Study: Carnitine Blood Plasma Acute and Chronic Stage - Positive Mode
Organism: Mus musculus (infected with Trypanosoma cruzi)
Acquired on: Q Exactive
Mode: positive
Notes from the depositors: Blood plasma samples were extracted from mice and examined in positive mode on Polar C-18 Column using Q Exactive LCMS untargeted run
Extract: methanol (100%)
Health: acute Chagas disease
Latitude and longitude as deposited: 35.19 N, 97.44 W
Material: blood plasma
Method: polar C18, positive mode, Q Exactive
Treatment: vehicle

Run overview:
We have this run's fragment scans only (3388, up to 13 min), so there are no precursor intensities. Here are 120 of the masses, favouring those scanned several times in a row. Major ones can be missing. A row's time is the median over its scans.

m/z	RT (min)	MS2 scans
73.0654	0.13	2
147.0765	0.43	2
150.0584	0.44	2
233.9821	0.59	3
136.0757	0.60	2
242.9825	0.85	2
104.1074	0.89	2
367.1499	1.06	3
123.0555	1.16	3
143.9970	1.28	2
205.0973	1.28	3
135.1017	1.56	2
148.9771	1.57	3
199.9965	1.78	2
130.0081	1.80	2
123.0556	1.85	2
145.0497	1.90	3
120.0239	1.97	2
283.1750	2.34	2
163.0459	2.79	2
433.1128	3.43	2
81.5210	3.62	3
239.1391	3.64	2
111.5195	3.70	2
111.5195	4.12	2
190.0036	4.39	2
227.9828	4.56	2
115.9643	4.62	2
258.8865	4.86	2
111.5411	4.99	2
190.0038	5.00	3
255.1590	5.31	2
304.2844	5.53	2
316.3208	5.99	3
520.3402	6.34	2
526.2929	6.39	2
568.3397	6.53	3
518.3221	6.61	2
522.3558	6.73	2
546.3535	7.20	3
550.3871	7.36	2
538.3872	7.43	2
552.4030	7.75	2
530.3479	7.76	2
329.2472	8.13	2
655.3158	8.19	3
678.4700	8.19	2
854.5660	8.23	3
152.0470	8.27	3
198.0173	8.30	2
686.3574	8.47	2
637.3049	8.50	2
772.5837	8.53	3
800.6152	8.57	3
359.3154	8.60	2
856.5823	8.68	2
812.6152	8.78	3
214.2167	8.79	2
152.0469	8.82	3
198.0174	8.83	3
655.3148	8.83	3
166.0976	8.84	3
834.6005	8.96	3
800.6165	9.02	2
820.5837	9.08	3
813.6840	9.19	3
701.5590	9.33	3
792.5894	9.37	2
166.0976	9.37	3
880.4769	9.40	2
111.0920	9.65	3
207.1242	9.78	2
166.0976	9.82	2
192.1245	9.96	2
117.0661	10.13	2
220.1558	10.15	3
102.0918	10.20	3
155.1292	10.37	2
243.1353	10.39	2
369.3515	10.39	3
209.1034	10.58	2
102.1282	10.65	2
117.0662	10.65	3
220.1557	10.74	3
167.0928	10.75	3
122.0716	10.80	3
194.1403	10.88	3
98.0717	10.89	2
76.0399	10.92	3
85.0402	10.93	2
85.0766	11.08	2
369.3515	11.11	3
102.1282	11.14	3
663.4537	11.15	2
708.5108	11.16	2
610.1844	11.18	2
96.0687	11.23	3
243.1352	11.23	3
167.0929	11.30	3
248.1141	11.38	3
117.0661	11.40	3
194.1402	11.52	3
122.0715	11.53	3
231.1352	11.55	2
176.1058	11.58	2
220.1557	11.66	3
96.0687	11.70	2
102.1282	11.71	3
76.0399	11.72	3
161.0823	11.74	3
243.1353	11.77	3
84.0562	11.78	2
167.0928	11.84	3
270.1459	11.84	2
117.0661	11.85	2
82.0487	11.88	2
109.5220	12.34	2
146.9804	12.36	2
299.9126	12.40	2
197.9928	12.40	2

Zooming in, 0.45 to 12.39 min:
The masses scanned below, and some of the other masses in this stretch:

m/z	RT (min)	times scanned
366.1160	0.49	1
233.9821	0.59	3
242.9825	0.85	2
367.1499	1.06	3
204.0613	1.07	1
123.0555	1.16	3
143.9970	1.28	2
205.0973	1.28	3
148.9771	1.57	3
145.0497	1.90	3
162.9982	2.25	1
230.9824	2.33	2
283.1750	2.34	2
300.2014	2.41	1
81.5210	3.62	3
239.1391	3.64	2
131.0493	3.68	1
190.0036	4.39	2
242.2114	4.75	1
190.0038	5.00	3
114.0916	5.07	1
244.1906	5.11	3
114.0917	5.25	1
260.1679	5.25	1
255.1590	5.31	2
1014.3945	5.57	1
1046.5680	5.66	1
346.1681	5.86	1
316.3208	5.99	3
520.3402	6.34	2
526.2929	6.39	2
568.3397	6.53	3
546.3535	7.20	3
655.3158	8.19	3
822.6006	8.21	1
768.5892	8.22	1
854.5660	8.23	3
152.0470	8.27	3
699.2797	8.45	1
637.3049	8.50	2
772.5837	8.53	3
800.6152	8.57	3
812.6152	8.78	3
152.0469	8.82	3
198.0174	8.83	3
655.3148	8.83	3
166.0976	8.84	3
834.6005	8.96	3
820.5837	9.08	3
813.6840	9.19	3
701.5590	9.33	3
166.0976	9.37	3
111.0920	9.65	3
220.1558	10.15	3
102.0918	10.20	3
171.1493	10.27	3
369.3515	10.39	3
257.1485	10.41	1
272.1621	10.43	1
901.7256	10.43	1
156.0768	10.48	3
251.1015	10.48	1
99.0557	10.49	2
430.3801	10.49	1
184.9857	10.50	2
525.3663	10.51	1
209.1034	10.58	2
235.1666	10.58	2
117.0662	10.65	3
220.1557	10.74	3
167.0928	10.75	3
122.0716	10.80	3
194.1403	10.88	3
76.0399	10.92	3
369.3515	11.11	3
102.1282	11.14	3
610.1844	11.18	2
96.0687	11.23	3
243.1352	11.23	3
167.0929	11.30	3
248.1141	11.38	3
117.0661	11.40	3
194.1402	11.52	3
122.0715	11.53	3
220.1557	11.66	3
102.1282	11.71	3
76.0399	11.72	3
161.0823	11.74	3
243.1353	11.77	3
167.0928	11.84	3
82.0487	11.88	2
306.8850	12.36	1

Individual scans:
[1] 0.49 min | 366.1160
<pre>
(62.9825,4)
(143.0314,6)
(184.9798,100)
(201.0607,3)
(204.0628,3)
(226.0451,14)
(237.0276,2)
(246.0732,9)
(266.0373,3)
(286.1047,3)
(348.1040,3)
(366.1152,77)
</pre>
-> Ion C15H21NNaO8+, likely [M+Na]+ of C15H21NO8; structure open. Much of the strong signal is not assigned to this ion.

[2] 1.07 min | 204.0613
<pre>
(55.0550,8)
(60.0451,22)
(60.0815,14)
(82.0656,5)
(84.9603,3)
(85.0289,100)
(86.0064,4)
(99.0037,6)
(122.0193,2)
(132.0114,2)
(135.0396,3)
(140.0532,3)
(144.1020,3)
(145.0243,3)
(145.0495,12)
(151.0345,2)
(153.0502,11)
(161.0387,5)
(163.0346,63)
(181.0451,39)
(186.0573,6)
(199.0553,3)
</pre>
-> Low-mass fragments fit 60.0451 C2H6NO+.

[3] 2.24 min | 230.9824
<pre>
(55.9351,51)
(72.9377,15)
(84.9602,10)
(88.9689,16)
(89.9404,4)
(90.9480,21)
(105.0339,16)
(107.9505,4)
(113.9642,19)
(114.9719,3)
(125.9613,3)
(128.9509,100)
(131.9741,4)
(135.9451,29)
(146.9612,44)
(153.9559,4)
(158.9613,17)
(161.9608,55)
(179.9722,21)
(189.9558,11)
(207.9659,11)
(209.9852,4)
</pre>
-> Likely inorganic or metal-containing ion. Estimated probability 0.80.

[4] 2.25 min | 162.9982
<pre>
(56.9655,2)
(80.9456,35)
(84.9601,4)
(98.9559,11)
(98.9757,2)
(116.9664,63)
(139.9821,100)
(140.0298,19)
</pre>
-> Likely inorganic or metal-containing ion. Estimated probability 0.80.

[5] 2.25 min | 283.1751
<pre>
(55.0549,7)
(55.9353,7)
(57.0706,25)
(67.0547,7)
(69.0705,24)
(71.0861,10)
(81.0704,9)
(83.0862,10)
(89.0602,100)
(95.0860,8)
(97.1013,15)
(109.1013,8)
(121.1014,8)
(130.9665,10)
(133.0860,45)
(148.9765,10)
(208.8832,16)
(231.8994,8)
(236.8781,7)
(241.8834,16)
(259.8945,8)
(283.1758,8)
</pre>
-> Tentatively Hexaethylene glycol, OCCOCCOCCOCCOCCOCCO (C12H26O7, [M+H]+). Estimated probability 0.65. Class: Organooxygen compounds.
Ranked candidates for C12H26O7 [M+H]+: 65% Hexaethylene glycol, OCCOCCOCCOCCOCCOCCO; 35% none of these
Annotated peaks: 55.0549 = C4H7+; 57.0706 = C4H9+; 67.0547 = C5H7+; 69.0705 = C5H9+; 71.0861 = C5H11+; 81.0704 = C6H9+; 83.0862 = C6H11+; 89.0602 = C4H9O2+; 95.0860 = C7H11+; 97.1013 = C7H13+; 109.1013 = C8H13+; 121.1014 = C9H13+; 133.0860 = C6H13O3+; 283.1758 = precursor

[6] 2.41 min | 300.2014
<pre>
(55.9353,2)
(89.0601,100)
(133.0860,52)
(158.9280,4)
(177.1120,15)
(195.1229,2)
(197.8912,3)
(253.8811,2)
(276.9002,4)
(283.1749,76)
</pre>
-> Appears at about the same time as scan 5, and the two masses fit one molecule, C12H26O7, as [M+H]+ there and [M+NH4]+ here. Best structure, with high confidence: Hexaethylene glycol, OCCOCCOCCOCCOCCOCCO (C12H26O7, [M+NH4]+). Estimated probability 0.93. Class: Organooxygen compounds.
Ranked candidates for C12H26O7 [M+NH4]+: 93% Hexaethylene glycol, OCCOCCOCCOCCOCCOCCO; 7% none of these
Annotated peaks: 89.0601 = C4H9O2+ from *CCOCCO; 133.0860 = C6H13O3+ from *CCOCCOCCO; 283.1749 = C12H27O7+ (loss of NH3)

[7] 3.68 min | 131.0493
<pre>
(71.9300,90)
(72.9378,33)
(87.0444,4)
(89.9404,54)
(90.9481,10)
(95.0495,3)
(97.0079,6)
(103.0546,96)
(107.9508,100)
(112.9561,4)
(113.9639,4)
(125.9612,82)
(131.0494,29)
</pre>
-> Composition C9H7O+; not identified further. Much of the strong signal is not assigned to this ion.

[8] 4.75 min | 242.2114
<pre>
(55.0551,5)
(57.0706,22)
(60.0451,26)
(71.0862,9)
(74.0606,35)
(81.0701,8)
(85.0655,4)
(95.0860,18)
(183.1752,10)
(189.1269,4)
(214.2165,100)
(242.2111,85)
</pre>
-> Composition C14H28NO2+; not identified further. Estimated probability 0.97.
Annotated peaks: 55.0551 = C4H7+; 57.0706 = C4H9+; 60.0451 = C2H6NO+; 71.0862 = C5H11+; 74.0606 = C3H8NO+; 81.0701 = C6H9+; 95.0860 = C7H11+; 183.1752 = C12H23O+ (loss of C2H5NO); 214.2165 = C13H28NO+ (loss of CO); 242.2111 = precursor

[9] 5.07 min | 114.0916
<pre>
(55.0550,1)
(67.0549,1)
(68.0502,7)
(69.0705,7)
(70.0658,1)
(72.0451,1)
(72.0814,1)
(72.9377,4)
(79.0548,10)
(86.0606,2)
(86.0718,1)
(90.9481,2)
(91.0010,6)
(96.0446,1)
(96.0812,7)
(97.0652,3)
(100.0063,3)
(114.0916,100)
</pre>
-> Composition C6H12NO+; not identified further. Estimated probability 1.00.
Annotated peaks: 55.0550 = C4H7+ (loss of C2H5NO); 67.0549 = C5H7+ (loss of CH5NO); 68.0502 = C4H6N+ (loss of C2H6O); 69.0705 = C5H9+ (loss of CH3NO); 70.0658 = C4H8N+ (loss of C2H4O); 72.0451 = C3H6NO+ (loss of C3H6); 72.0814 = C4H10N+ (loss of C2H2O); 79.0548 = C6H7+ (loss of H2O + NH3); 86.0606 = C4H8NO+ (loss of C2H4); 96.0812 = C6H10N+ (loss of H2O); 97.0652 = C6H9O+ (loss of NH3); 114.0916 = precursor

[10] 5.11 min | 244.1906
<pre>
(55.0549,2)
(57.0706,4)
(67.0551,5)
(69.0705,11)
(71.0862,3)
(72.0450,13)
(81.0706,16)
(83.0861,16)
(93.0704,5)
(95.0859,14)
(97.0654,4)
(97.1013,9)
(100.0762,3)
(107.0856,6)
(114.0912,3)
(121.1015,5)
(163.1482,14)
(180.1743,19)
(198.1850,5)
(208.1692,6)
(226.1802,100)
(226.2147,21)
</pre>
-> Ion C13H26NO3+, likely [M+H]+ of C13H25NO3; structure open. Estimated probability 0.86.
Ranked candidates for C13H25NO3 [M+H]+: 9% CN(C)C(=O)CCCCCCCCCC(=O)O (in silico); 4% N-Undecanoylglycine, CCCCCCCCCCC(=O)NCC(=O)O; 4% 12-formamidododecanoic acid, O=CNCCCCCCCCCCCC(=O)O; 3% 12-(methylamino)-12-oxododecanoic acid, CNC(=O)CCCCCCCCCCC(=O)O; 80% none of these
Annotated peaks: 67.0551 = C5H7+; 69.0705 = C5H9+; 72.0450 = C3H6NO+; 81.0706 = C6H9+; 83.0861 = C6H11+; 93.0704 = C7H9+; 95.0859 = C7H11+; 97.0654 = C6H9O+; 97.1013 = C7H13+; 107.0856 = C8H11+; 121.1015 = C9H13+; 163.1482 = C12H19+; 180.1743 = C12H22N+ (loss of CH2O2 + H2O); 198.1850 = C12H24NO+ (loss of CH2O2); 226.1802 = C13H24NO2+ (loss of H2O)

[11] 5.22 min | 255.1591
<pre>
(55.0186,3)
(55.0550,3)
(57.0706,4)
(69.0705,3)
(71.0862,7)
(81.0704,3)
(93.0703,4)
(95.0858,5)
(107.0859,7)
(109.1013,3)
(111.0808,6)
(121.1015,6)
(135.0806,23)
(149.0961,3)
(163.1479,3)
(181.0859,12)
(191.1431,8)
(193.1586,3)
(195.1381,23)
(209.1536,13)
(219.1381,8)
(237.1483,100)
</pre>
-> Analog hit: 3,4-Dimethyl-5-pentyl-2-furanpropanoic acid | CCCCCc1oc(CCC(=O)O)c(C)c1C | [M+H]+ | delta +15.9949 | +O. So [M+H]+ of C14H22O4. Treat the relationship as a lead only.
Annotated peaks: 57.0706 = C4H9+; 69.0705 = C5H9+; 71.0862 = C5H11+; 81.0704 = C6H9+; 93.0703 = C7H9+; 95.0858 = C7H11+; 107.0859 = C8H11+; 109.1013 = C8H13+; 111.0808 = C7H11O+; 135.0806 = C9H11O+; 149.0961 = C10H13O+; 181.0859 = C10H13O3+ (loss of C4H10O); 191.1431 = C13H19O+ (loss of CH2O2 + H2O); 193.1586 = C13H21O+ (loss of CH2O3); 209.1536 = C13H21O2+ (loss of CH2O2); 219.1381 = C14H19O2+ (loss of 2 H2O); 237.1483 = C14H21O3+ (loss of H2O)

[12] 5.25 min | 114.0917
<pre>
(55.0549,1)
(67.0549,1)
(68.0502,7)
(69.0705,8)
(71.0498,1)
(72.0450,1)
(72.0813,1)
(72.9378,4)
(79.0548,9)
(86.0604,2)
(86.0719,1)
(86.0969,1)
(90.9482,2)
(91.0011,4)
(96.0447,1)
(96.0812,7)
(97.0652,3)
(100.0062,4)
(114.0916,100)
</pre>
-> Composition C6H12NO+; not identified further. Possibly formed in the source. Estimated probability 1.00.
Annotated peaks: 55.0549 = C4H7+ (loss of C2H5NO); 67.0549 = C5H7+ (loss of CH5NO); 68.0502 = C4H6N+ (loss of C2H6O); 69.0705 = C5H9+ (loss of CH3NO); 71.0498 = C4H7O+ (loss of C2H5N); 72.0450 = C3H6NO+ (loss of C3H6); 72.0813 = C4H10N+ (loss of C2H2O); 79.0548 = C6H7+ (loss of H2O + NH3); 86.0604 = C4H8NO+ (loss of C2H4); 86.0969 = C5H12N+ (loss of CO); 96.0812 = C6H10N+ (loss of H2O); 97.0652 = C6H9O+ (loss of NH3); 114.0916 = precursor

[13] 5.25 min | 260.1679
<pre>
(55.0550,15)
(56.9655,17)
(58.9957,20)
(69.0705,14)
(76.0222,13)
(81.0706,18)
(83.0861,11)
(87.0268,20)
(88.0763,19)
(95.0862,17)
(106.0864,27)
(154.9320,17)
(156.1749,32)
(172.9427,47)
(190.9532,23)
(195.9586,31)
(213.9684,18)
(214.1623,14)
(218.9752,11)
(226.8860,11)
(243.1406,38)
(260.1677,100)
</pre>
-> Mass differences fit CH2O2 to 214.1623. Low-mass fragments fit 156.1749 C10H22N+, 106.0864 C4H12NO2+, 95.0862 C7H11+, 88.0763 C4H10NO+, 83.0861 C6H11+, 81.0706 C6H9+, 69.0705 C5H9+, 55.0550 C4H7+.

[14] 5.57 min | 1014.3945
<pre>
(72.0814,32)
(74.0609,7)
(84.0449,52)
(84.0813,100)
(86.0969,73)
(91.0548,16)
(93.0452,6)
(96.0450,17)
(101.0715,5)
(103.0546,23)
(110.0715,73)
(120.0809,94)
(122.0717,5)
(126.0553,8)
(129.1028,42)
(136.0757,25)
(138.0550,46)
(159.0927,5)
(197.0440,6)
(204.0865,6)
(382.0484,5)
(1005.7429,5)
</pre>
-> Low-mass fragments fit 129.1028 C6H13N2O+, 126.0553 C6H8NO2+, 120.0809 C8H10N+, 110.0715 C5H8N3+, 103.0546 C8H7+, 101.0715 C4H9N2O+, 96.0450 C5H6NO+, 93.0452 C5H5N2+, 91.0548 C7H7+, 86.0969 C5H12N+, 84.0813 C5H10N+, 84.0449 C4H6NO+, 74.0609 C3H8NO+, 72.0814 C4H10N+.

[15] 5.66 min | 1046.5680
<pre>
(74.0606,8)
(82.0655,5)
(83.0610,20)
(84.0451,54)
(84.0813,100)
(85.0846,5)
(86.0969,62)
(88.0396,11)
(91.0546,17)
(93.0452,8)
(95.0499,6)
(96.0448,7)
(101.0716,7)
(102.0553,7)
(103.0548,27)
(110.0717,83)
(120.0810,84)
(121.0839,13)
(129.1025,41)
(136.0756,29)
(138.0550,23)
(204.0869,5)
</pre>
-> Low-mass fragments fit 129.1025 C6H13N2O+, 120.0810 C8H10N+, 110.0717 C5H8N3+, 103.0548 C8H7+, 102.0553 C4H8NO2+, 101.0716 C4H9N2O+, 96.0448 C5H6NO+, 95.0499 C6H7O+, 93.0452 C5H5N2+, 91.0546 C7H7+, 88.0396 C3H6NO2+, 86.0969 C5H12N+, 84.0813 C5H10N+, 84.0451 C4H6NO+, 83.0610 C4H7N2+, 82.0655 C5H8N+, 74.0606 C3H8NO+.

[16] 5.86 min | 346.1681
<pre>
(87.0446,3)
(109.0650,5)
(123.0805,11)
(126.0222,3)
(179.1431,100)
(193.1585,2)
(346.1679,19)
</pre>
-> Tentative composition C16H28NO5S+. Estimated probability 0.54.
Annotated peaks: 109.0650 = C7H9O+; 123.0805 = C8H11O+; 179.1431 = C12H19O+; 346.1679 = precursor

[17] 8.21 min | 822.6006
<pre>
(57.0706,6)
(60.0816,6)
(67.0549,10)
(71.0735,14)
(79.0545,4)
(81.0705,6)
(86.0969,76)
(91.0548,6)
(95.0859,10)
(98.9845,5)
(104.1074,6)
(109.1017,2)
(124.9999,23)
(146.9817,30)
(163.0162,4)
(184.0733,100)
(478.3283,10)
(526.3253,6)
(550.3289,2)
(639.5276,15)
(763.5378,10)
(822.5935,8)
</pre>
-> Tentative composition C45H86NNaO8P+. Estimated probability 0.88. Class: Glycerophospholipids. This ion alone may not settle the call.
Annotated peaks: 57.0706 = C4H9+; 60.0816 = C3H10N+; 67.0549 = C5H7+; 81.0705 = C6H9+; 86.0969 = C5H12N+; 91.0548 = C7H7+; 95.0859 = C7H11+; 104.1074 = C5H14NO+; 146.9817 = C2H5NaO4P+; 478.3283 = C22H50NNaO6P+; 822.5935 = precursor

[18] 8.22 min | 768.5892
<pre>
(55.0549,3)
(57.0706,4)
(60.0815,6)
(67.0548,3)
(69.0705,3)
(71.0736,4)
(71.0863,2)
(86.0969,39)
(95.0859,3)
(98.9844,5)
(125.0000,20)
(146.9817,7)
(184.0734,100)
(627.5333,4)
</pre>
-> Tentative composition C44H83NO7P+. Estimated probability 0.85. Class: Glycerophospholipids.
Annotated peaks: 57.0706 = C4H9+; 60.0815 = C3H10N+; 86.0969 = C5H12N+; 98.9844 = H4O4P+; 125.0000 = C2H6O4P+; 184.0734 = C5H15NO4P+

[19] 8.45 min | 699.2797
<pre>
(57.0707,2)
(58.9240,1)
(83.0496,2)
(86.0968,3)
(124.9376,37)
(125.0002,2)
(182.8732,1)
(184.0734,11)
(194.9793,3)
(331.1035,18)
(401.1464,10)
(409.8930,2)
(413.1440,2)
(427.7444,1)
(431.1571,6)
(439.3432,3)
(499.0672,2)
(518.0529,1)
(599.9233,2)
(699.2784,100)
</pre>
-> Low-mass fragments fit 86.0968 C5H12N+, 83.0496 C5H7O+.

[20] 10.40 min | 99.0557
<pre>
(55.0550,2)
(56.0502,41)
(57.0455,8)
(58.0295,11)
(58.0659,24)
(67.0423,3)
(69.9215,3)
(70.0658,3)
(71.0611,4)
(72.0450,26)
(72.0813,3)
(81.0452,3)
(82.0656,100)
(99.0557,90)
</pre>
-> Ion C4H7N2O+, likely [M+H]+ of C4H6N2O; structure open.

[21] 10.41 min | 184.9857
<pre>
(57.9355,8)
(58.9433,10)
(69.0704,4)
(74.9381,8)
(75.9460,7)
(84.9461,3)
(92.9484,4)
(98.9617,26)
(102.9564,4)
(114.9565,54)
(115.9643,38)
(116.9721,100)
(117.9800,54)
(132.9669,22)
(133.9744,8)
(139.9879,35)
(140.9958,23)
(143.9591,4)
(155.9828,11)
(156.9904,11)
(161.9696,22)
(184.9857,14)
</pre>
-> Likely inorganic or metal-containing ion. Estimated probability 0.80.

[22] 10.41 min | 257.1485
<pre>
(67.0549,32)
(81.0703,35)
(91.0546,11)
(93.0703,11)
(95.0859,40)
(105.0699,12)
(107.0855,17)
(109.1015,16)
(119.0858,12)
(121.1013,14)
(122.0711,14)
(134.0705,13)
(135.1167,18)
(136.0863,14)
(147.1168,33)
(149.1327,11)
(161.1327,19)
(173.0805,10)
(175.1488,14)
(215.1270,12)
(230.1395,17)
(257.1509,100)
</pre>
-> Candidate ion formulas, none certain: C12H21N2O4+ 0.53. If right, neutral C12H20N2O4, [M+H]+. Assuming C12H21N2O4+: fragments: 230.1395 C11H20NO4+, 173.0805 C8H13O4+, 149.1327 C11H17+, 147.1168 C11H15+, 135.1167 C10H15+, 121.1013 C9H13+, 119.0858 C9H11+, 109.1015 C8H13+, 107.0855 C8H11+, 105.0699 C8H9+, 95.0859 C7H11+, 93.0703 C7H9+, 91.0546 C7H7+, 81.0703 C6H9+, 67.0549 C5H7+.

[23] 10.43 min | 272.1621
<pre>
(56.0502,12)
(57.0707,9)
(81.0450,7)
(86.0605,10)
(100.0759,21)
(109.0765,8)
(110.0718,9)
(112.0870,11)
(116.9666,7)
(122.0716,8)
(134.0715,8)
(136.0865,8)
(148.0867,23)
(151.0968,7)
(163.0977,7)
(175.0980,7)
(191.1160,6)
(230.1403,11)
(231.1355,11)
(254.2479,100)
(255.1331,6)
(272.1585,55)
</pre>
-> Low-mass fragments fit 122.0716 C6H8N3+, 112.0870 C5H10N3+, 110.0718 C5H8N3+, 109.0765 C6H9N2+, 100.0759 C5H10NO+, 86.0605 C4H8NO+, 81.0450 C4H5N2+, 57.0707 C4H9+, 56.0502 C3H6N+.

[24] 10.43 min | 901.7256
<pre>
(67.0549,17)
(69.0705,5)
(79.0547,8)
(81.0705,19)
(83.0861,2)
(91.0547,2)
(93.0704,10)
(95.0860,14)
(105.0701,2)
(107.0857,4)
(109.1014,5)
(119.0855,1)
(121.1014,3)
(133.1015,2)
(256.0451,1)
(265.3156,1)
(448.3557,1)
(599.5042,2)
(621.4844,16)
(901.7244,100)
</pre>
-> Tentative composition C57H98NaO6+.
Annotated peaks: 67.0549 = C5H7+; 69.0705 = C5H9+; 79.0547 = C6H7+; 81.0705 = C6H9+; 83.0861 = C6H11+; 91.0547 = C7H7+; 93.0704 = C7H9+; 95.0860 = C7H11+; 105.0701 = C8H9+; 107.0857 = C8H11+; 109.1014 = C8H13+; 119.0855 = C9H11+; 121.1014 = C9H13+; 133.1015 = C10H13+; 901.7244 = precursor

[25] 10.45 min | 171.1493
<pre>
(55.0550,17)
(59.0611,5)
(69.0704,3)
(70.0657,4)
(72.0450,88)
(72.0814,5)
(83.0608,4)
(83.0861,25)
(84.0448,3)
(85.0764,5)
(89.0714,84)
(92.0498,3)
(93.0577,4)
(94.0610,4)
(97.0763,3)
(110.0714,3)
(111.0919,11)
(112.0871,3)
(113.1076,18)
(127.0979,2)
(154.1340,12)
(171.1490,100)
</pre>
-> Tentatively 3-Cyclohexyl-1,1-dimethylurea, CN(C)C(=O)NC1CCCCC1 (C9H18N2O, [M+H]+). Estimated probability 0.66.
Ranked candidates for C9H18N2O [M+H]+: 66% 3-Cyclohexyl-1,1-dimethylurea, CN(C)C(=O)NC1CCCCC1; 34% none of these
Annotated peaks: 55.0550 = C4H7+; 59.0611 = C2H7N2+; 72.0450 = C3H6NO+ (loss of C6H13N); 72.0814 = C4H10N+ (loss of C5H9NO); 83.0608 = C4H7N2+ (loss of C5H12O); 83.0861 = C6H11+ (loss of C3H8N2O); 85.0764 = C4H9N2+ (loss of C5H10O); 89.0714 = C3H9N2O+ (loss of C6H10); 111.0919 = C6H11N2+ (loss of C3H8O); 113.1076 = C6H13N2+ (loss of C3H6O); 171.1490 = precursor

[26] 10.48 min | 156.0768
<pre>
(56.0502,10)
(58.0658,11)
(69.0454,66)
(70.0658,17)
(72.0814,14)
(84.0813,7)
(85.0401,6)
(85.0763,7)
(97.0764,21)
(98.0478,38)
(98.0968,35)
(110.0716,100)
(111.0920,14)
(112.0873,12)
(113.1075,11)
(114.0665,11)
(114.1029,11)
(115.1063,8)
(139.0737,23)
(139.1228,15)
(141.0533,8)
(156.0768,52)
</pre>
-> Ion C6H10N3O2+, likely [M+H]+ of C6H9N3O2; structure open. Estimated probability 0.82.
Ranked candidates for C6H9N3O2 [M+H]+: 43% histidine, NC(Cc1c[nH]cn1)C(=O)O; 57% none of these
Annotated peaks: 56.0502 = C3H6N+; 58.0658 = C3H8N+ (loss of C3H2N2O2); 69.0454 = C3H5N2+ (loss of C3H5NO2); 70.0658 = C4H8N+ (loss of C2H2N2O2); 72.0814 = C4H10N+ (loss of C2N2O2); 84.0813 = C5H10N+ (loss of CN2O2); 85.0401 = C3H5N2O+ (loss of C3H5NO); 85.0763 = C4H9N2+ (loss of C2HNO2); 97.0764 = C5H9N2+ (loss of CHNO2); 110.0716 = C5H8N3+ (loss of CH2O2); 112.0873 = C5H10N3+ (loss of CO2); 114.0665 = C4H8N3O+ (loss of C2H2O); 139.0737 = C6H9N3O+•; 156.0768 = precursor

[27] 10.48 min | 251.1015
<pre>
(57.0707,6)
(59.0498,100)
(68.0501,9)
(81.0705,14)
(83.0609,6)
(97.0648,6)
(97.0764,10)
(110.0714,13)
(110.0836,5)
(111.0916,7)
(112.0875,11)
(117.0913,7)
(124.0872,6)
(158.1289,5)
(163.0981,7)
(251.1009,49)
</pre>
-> Low-mass fragments fit 117.0913 C6H13O2+, 111.0916 C6H11N2+, 110.0714 C5H8N3+, 97.0764 C5H9N2+, 83.0609 C4H7N2+, 81.0705 C6H9+, 68.0501 C4H6N+, 59.0498 C3H7O+, 57.0707 C4H9+.

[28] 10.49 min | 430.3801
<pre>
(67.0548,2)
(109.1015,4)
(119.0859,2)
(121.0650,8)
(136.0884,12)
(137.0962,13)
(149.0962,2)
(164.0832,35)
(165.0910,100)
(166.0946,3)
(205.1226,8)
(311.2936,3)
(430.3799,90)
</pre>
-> Low-mass fragments fit 121.0650 C8H9O+. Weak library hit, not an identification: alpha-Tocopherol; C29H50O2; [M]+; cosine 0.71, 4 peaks.

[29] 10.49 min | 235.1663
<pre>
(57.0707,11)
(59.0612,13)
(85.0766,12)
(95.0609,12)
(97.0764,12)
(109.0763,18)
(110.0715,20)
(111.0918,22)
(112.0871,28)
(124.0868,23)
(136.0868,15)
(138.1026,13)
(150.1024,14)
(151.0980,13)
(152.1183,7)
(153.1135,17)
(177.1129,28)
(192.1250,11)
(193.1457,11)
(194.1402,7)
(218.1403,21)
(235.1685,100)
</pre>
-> Composition C11H19N6+; not identified further. This ion alone may not settle the call. Estimated probability 0.97.
Annotated peaks: 57.0707 = C4H9+; 59.0612 = C2H7N2+; 85.0766 = C4H9N2+; 95.0609 = C5H7N2+; 97.0764 = C5H9N2+; 109.0763 = C6H9N2+; 110.0715 = C5H8N3+; 111.0918 = C6H11N2+; 112.0871 = C5H10N3+; 124.0868 = C6H10N3+; 136.0868 = C7H10N3+ (loss of C4H9N3); 138.1026 = C7H12N3+ (loss of C4H7N3); 150.1024 = C8H12N3+ (loss of C3H7N3); 151.0980 = C7H11N4+ (loss of C4H8N2); 152.1183 = C8H14N3+ (loss of C3H5N3); 153.1135 = C7H13N4+ (loss of C4H6N2); 192.1250 = C9H14N5+ (loss of C2H5N); 193.1457 = C10H17N4+ (loss of CH2N2); 194.1402 = C9H16N5+ (loss of C2H3N); 218.1403 = C11H16N5+ (loss of NH3); 235.1685 = precursor

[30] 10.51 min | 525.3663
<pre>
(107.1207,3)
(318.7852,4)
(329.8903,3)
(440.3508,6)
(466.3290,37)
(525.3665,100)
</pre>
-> Tentative composition C30H50N2NaO4+. Estimated probability 0.64.
Ranked candidates for C30H50N2O4 [M+Na]+: 11% CC(C)C(=O)NC1CC=C2CC3C(=O)CC4(C)C(C(C)N(C)C)C(O)CC4(C)C3CCC2C1(C)CO; 4% CC(=O)OC1C(NC(=O)C=C(C)C)C(O)CC2(C)C3CCC4(C)C(CCC4C(C)N(C)C)C3CCC12; 85% none of these
Annotated peaks: 440.3508 = C27H47NNaO2+ (loss of C3H3NO2); 466.3290 = C28H45NNaO3+ (loss of C2H5NO); 525.3665 = precursor

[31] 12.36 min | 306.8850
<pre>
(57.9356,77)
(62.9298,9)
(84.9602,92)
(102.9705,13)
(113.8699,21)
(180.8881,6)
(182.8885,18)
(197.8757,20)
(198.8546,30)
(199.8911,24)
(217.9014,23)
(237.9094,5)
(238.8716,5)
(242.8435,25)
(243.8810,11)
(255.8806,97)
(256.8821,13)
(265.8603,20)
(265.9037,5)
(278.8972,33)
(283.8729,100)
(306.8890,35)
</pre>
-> Likely inorganic or metal-containing ion. Estimated probability 0.80.

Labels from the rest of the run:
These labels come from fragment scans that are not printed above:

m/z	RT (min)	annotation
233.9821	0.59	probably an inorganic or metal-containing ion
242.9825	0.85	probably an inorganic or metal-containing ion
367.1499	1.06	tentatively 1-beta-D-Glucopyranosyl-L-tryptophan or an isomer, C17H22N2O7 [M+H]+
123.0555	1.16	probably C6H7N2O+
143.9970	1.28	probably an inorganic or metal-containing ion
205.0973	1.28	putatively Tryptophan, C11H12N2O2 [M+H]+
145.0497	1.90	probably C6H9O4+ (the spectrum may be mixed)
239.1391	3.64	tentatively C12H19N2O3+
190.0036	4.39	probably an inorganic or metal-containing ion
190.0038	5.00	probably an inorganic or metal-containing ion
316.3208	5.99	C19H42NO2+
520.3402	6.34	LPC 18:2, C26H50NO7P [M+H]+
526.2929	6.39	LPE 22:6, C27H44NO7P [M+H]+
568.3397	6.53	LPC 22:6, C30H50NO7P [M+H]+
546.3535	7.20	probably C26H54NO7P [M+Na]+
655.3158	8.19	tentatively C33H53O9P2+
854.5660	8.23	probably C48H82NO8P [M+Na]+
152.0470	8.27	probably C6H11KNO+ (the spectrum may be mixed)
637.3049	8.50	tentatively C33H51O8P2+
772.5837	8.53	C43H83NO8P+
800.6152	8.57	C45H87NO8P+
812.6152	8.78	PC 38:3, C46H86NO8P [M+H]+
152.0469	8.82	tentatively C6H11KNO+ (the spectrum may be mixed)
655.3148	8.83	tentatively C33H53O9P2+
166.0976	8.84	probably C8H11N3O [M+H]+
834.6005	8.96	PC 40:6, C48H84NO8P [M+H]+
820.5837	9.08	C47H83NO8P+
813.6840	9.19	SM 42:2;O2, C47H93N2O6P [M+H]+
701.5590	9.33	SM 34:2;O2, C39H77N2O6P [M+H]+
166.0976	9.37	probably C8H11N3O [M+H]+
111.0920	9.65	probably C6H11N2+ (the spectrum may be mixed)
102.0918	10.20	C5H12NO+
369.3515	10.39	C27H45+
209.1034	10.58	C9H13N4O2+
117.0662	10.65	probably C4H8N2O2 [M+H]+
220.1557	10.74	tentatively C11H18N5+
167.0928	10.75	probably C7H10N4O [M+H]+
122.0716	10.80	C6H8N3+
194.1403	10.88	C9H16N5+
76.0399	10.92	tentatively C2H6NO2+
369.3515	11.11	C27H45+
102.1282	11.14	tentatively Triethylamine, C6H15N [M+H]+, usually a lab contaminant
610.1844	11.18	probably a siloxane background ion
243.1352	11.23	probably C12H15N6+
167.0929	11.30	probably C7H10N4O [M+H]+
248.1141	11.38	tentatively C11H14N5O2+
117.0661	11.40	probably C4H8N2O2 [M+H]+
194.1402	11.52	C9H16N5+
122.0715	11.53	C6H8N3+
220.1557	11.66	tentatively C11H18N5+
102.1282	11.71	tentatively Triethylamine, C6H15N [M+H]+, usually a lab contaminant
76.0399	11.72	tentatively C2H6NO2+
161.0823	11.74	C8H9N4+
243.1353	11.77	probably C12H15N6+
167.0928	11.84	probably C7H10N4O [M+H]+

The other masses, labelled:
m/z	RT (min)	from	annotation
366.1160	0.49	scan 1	probably C15H21NO8 [M+Na]+ (the spectrum may be mixed)
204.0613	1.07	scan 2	no label
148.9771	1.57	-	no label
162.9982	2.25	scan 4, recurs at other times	probably an inorganic or metal-containing ion (perhaps background, or a peak's tail)
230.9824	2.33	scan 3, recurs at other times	probably an inorganic or metal-containing ion (perhaps background, or a peak's tail)
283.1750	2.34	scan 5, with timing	probably [M+H]+ of the molecule that gives 300.2014 (Hexaethylene glycol), usually a lab contaminant
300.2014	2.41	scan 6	Hexaethylene glycol, C12H26O7 [M+NH4]+, usually a lab contaminant
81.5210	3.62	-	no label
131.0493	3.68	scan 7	probably C9H7O+ (the spectrum may be mixed)
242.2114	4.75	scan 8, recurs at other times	C14H28NO2+ (perhaps background, or a peak's tail)
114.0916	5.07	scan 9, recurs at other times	C6H12NO+ (perhaps background, or a peak's tail)
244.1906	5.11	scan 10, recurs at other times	probably C13H25NO3 [M+H]+ (perhaps background, or a peak's tail)
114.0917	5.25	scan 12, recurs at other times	C6H12NO+ (perhaps background, or a peak's tail)
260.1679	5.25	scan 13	no label
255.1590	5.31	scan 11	probably C14H22O4 [M+H]+
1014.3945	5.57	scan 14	no label
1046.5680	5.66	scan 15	no label
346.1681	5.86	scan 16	tentatively C16H28NO5S+
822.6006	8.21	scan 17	tentatively C45H86NNaO8P+
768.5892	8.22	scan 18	tentatively C44H83NO7P+
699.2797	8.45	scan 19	no label
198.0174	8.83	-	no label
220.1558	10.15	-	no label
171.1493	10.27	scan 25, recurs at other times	tentatively 3-Cyclohexyl-1,1-dimethylurea, C9H18N2O [M+H]+ (perhaps background, or a peak's tail)
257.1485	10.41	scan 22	no label
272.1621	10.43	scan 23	no label
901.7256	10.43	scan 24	tentatively C57H98NaO6+
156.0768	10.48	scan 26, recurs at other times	probably C6H9N3O2 [M+H]+ (perhaps background, or a peak's tail)
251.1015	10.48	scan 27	no label
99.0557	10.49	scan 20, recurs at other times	probably C4H6N2O [M+H]+ (perhaps background, or a peak's tail)
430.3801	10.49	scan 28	no label
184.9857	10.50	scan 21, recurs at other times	probably an inorganic or metal-containing ion (perhaps background, or a peak's tail)
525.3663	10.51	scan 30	tentatively C30H50N2NaO4+
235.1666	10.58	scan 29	probably C11H19N6+
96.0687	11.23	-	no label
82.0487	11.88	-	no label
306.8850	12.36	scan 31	probably an inorganic or metal-containing ion

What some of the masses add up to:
- At 2.41 min, 2 masses probably come from one molecule, Hexaethylene glycol (C12H26O7), usually a lab contaminant: 300.2014 [M+NH4]+ and 283.1750 [M+H]+.